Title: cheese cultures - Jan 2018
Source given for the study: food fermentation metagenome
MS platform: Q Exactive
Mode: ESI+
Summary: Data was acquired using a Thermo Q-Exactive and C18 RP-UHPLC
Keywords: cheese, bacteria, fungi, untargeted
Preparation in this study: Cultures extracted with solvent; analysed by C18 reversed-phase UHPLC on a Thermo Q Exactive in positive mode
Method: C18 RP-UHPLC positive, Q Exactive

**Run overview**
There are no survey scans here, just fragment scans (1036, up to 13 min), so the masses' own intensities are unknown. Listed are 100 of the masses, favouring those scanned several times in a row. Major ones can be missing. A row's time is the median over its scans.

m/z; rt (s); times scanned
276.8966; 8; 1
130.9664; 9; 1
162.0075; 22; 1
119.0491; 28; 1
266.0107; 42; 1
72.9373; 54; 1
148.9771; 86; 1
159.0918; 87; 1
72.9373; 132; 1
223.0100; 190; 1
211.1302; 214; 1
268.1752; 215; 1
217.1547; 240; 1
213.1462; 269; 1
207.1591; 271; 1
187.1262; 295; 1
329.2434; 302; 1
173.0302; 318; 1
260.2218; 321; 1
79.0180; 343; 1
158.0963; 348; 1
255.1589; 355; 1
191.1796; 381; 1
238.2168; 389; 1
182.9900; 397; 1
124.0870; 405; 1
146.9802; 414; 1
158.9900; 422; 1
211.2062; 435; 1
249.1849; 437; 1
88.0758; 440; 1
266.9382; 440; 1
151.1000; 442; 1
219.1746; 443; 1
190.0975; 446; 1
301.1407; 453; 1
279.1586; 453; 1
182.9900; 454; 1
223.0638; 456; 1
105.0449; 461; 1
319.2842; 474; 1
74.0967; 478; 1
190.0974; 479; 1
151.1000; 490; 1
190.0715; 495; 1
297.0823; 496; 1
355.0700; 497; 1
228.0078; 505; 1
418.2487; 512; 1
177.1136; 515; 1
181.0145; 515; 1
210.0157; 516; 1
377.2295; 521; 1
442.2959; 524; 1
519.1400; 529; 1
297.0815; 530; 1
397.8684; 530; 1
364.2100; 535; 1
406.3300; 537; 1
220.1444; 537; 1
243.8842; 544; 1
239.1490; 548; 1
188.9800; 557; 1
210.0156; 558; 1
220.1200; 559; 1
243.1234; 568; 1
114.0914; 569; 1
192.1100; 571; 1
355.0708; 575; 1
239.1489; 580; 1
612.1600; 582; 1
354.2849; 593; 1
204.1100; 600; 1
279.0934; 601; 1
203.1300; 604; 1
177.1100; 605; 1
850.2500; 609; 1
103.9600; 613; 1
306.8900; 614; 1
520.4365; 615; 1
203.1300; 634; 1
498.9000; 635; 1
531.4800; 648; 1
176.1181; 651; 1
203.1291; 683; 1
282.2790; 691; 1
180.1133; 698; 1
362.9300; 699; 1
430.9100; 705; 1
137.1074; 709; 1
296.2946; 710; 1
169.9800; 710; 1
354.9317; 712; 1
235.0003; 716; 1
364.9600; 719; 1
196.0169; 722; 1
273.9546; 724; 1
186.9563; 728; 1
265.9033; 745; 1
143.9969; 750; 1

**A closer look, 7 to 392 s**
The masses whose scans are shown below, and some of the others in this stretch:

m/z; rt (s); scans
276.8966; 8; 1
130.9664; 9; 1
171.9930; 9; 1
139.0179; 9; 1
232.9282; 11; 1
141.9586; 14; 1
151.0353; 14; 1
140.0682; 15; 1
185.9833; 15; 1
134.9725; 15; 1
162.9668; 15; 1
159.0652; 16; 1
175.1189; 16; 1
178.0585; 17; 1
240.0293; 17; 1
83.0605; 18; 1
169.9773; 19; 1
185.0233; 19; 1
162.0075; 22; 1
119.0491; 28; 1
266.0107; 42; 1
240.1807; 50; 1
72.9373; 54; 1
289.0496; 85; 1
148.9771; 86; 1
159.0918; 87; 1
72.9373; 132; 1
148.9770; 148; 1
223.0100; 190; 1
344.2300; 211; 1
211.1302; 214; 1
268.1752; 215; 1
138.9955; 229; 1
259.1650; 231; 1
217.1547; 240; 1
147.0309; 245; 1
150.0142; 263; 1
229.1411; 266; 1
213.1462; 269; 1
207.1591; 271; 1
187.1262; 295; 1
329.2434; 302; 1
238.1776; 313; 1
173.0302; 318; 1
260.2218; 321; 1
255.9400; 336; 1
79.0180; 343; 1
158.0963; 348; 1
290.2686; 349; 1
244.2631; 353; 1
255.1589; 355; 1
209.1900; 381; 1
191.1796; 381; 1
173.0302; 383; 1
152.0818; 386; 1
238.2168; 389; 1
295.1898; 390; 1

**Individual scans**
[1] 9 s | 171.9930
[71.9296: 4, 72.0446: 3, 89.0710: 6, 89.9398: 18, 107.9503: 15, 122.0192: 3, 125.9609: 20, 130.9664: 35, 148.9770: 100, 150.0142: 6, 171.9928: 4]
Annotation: Reads as inorganic or metal-containing ion.

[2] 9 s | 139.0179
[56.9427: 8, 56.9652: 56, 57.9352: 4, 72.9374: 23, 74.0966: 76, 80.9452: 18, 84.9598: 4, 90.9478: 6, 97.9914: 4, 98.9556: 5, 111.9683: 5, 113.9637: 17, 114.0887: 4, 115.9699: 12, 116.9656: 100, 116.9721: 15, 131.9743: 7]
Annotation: Reads as inorganic or metal-containing ion.

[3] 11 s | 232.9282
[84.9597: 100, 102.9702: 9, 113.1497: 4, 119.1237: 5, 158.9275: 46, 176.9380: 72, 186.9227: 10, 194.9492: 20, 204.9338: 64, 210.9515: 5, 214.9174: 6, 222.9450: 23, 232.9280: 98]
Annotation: Reads as inorganic or metal-containing ion.

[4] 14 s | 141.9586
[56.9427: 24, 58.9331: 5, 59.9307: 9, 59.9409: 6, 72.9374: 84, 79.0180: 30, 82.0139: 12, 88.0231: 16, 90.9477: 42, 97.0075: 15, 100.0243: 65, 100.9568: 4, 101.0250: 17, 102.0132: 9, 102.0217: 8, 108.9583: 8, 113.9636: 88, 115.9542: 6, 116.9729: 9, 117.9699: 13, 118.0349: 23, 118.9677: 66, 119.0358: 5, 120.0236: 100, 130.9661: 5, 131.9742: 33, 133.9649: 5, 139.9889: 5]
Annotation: Reads as inorganic or metal-containing ion.

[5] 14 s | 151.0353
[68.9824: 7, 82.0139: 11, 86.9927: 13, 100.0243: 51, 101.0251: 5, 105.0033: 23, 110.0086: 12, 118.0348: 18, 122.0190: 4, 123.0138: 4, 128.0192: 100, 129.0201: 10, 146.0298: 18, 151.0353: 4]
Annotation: Likely magnesium adduct ion: MgC5H7N2O2+.

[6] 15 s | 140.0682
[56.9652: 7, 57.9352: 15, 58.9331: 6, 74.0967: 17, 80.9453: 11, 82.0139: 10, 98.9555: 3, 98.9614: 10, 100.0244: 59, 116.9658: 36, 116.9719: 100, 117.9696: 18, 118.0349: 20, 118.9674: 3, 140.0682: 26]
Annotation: Tentative composition C5H11NNaO2+. Another ion of the same compound would help confirm this. Some main peaks are unassigned, so the spectrum may be mixed.

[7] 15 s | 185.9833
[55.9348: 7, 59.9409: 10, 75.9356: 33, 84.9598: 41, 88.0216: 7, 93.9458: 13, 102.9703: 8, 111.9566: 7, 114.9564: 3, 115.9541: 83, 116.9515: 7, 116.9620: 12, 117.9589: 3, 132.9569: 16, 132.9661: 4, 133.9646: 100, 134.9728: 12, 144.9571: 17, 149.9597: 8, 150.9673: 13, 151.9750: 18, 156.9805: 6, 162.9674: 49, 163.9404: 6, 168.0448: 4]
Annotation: Reads as inorganic or metal-containing ion.

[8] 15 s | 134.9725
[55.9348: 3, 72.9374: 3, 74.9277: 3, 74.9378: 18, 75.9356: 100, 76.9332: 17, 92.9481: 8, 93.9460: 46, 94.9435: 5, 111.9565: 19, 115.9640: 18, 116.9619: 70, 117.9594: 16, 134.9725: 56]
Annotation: Reads as inorganic or metal-containing ion.

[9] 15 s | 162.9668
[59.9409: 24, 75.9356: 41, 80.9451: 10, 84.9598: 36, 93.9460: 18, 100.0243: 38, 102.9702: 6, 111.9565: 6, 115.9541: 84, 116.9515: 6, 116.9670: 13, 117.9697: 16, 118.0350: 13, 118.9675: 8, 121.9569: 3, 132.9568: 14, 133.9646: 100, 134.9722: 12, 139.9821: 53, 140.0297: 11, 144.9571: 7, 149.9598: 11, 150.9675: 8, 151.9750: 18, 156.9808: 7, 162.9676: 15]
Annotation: Reads as inorganic or metal-containing ion.

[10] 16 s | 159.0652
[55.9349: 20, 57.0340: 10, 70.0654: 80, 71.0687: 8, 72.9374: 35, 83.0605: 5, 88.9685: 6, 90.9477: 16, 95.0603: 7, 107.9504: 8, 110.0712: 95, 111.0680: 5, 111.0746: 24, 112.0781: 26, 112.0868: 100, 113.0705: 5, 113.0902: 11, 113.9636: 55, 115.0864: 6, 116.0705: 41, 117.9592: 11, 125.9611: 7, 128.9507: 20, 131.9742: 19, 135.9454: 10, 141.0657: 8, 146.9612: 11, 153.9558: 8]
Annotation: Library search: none. Formula: undetermined.

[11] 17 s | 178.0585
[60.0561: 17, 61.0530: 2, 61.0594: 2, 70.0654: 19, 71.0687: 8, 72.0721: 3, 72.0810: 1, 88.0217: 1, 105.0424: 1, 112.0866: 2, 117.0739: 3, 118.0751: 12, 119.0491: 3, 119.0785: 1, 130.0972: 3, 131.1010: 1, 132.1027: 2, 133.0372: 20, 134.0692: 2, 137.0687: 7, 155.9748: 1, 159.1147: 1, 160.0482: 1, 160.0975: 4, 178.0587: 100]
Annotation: Likely histidine, NC(Cc1c[nH]cn1)C(=O)O (C6H9N3O2, [M+Na]+). A better scan would help confirm this.
Fragment ions: 70.0654: C4H8N+; 105.0424: C4H6N2Na+ (C2H3NO2 lost); 133.0372: C5H6N2NaO+ (CH3NO lost); 134.0692: C5H9N3Na+ (CO2 lost); 160.0482: C6H7N3NaO+ (H2O lost); 178.0587: C6H9N3NaO2+ (precursor)
Candidates for C6H9N3O2 [M+Na]+, with the chance of each: histidine, NC(Cc1c[nH]cn1)C(=O)O, p=0.78; 2-(2-amino-1H-imidazol-5-yl)propanoic acid, CC(C(=O)O)c1cnc(N)[nH]1, p=0.05; none of these, p=0.17

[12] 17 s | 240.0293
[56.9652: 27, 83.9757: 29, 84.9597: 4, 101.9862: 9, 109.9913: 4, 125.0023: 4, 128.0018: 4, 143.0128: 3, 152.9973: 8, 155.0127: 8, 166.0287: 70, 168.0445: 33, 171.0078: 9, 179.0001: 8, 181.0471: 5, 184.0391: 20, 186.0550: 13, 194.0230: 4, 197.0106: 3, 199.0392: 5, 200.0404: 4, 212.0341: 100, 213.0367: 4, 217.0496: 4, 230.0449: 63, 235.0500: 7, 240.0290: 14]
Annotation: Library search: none. Formula: undetermined. Precursor loses CO to 212.0341, C2H2O3 to 166.0287.

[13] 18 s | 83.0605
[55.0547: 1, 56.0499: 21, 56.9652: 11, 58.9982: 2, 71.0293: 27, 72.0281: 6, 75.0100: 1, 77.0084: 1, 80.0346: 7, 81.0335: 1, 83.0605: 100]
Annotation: Ion formula C4H7N2+; adduct and structure open. A better scan would help confirm this.

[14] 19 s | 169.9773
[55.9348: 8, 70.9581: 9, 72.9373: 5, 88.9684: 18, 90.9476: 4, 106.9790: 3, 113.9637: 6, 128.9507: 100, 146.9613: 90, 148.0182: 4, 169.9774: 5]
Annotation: Reads as inorganic or metal-containing ion.

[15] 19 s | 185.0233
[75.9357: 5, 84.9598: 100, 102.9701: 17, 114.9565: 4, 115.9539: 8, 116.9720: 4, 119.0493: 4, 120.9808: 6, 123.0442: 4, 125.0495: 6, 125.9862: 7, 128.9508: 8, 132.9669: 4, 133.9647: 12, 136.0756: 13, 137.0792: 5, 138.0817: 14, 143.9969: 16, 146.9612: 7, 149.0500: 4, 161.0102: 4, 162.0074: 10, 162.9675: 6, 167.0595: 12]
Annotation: Likely calcium adduct ion: CaC5H9N2O3+. A better scan would help confirm this.

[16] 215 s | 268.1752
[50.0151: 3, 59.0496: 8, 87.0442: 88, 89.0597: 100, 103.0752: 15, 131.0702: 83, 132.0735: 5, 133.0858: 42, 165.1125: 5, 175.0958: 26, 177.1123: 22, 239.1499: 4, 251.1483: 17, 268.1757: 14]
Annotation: Ion formula C11H26NO6+; adduct and structure open.
Fragment ions: 59.0496: C3H7O+; 87.0442: C4H7O2+; 89.0597: C4H9O2+; 103.0752: C5H11O2+; 131.0702: C6H11O3+; 133.0858: C6H13O3+; 165.1125: C7H17O4+; 175.0958: C8H15O4+; 177.1123: C8H17O4+ (C3H9NO2 lost); 251.1483: C11H23O6+ (NH3 lost); 268.1757: C11H26NO6+ (precursor)

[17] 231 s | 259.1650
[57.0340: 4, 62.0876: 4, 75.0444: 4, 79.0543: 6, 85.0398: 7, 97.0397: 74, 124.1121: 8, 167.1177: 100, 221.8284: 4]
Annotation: C12H23N2O4+; most likely C12H22N2O4 as [M+H]+. No structure assigned.
Fragment ions: 57.0340: C3H5O+; 75.0444: C3H7O2+; 79.0543: C6H7+; 85.0398: C3H5N2O+; 97.0397: C4H5N2O+; 124.1121: C8H14N+; 167.1177: C9H15N2O+ (C3H8O3 lost)

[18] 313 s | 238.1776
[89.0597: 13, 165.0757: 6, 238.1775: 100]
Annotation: Ion formula C12H25NNaO2+; adduct and structure open. Another ion of the same compound would help confirm this.

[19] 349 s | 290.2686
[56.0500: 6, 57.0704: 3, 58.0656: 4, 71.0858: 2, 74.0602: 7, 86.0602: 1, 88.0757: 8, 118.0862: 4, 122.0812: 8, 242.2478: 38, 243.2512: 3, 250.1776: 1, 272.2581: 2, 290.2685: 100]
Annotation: C16H36NO3+; most likely C16H35NO3 as [M+H]+. No structure assigned.
Fragment ions: 56.0500: C3H6N+; 57.0704: C4H9+; 58.0656: C3H8N+; 71.0858: C5H11+; 74.0602: C3H8NO+; 88.0757: C4H10NO+; 118.0862: C5H12NO2+; 122.0812: C4H12NO3+; 242.2478: C15H32NO+ (CH4O2 lost); 272.2581: C16H34NO2+ (H2O lost); 290.2685: C16H36NO3+ (precursor)
Candidates for C16H35NO3 [M+H]+, with the chance of each: N,N-bis(2-hydroxyethyl)dodecan-1-amine oxide, CCCCCCCCCCCC[N+]([O-])(CCO)CCO, p=0.49; none of these, p=0.51

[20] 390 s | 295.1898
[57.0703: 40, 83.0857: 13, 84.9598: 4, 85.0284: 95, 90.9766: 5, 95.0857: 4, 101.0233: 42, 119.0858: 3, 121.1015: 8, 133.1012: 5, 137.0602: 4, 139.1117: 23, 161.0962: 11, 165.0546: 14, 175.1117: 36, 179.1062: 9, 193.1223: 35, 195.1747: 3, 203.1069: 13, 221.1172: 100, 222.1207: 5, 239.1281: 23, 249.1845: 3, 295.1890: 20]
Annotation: C17H27O4+; most likely C17H26O4 as [M+H]+. No structure assigned.
Fragment ions: 57.0703: C4H9+; 83.0857: C6H11+; 85.0284: C4H5O2+; 101.0233: C4H5O3+; 121.1015: C9H13+; 133.1012: C10H13+; 139.1117: C9H15O+; 161.0962: C11H13O+; 165.0546: C9H9O3+; 175.1117: C12H15O+; 179.1062: C11H15O2+; 193.1223: C12H17O2+; 221.1172: C13H17O3+ (C4H10O lost); 239.1281: C13H19O4+ (C4H8 lost); 295.1890: C17H27O4+ (precursor)

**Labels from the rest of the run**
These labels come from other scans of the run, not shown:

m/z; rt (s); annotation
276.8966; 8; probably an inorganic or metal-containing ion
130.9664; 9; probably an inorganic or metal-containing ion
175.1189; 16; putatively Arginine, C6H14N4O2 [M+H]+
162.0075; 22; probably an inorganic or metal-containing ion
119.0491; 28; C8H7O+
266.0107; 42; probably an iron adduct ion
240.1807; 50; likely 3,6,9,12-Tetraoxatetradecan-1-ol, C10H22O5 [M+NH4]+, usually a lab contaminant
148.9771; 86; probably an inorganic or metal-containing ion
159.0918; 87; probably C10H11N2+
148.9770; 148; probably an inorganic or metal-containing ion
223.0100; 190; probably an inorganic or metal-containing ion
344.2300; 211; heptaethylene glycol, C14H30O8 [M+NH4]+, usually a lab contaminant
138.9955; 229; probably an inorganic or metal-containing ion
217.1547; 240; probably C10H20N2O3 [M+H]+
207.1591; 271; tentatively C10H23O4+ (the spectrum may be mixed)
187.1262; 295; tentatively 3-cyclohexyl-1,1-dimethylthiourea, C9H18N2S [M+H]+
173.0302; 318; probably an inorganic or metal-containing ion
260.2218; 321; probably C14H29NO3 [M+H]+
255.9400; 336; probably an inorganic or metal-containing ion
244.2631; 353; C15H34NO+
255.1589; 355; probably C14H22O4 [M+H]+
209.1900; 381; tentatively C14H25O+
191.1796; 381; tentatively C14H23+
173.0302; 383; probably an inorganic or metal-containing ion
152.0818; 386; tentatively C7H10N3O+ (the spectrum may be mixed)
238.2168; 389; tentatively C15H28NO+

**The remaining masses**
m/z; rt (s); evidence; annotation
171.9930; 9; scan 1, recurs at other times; probably an inorganic or metal-containing ion (perhaps background, or a peak's tail)
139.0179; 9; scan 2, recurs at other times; probably an inorganic or metal-containing ion (perhaps background, or a peak's tail)
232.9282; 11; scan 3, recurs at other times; probably an inorganic or metal-containing ion (perhaps background, or a peak's tail)
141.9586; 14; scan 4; probably an inorganic or metal-containing ion
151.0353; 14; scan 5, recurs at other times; probably a magnesium adduct ion (perhaps background, or a peak's tail)
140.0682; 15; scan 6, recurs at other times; tentatively C5H11NNaO2+ (the spectrum may be mixed) (perhaps background, or a peak's tail)
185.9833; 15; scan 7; probably an inorganic or metal-containing ion
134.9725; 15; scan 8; probably an inorganic or metal-containing ion
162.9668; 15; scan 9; probably an inorganic or metal-containing ion
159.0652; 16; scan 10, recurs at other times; no label (perhaps background, or a peak's tail)
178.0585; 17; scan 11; likely histidine, C6H9N3O2 [M+Na]+
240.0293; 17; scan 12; no label
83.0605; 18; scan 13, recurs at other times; probably C4H7N2+ (perhaps background, or a peak's tail)
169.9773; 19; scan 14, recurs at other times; probably an inorganic or metal-containing ion (perhaps background, or a peak's tail)
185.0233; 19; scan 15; probably a calcium adduct ion
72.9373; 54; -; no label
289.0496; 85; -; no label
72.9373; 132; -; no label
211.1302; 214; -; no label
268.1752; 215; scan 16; C11H26NO6+
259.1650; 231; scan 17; probably C12H22N2O4 [M+H]+
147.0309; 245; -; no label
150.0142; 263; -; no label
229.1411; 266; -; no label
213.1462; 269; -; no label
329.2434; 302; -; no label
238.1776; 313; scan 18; probably C12H25NNaO2+
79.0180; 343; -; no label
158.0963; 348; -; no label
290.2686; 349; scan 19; probably C16H35NO3 [M+H]+
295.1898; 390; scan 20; probably C17H26O4 [M+H]+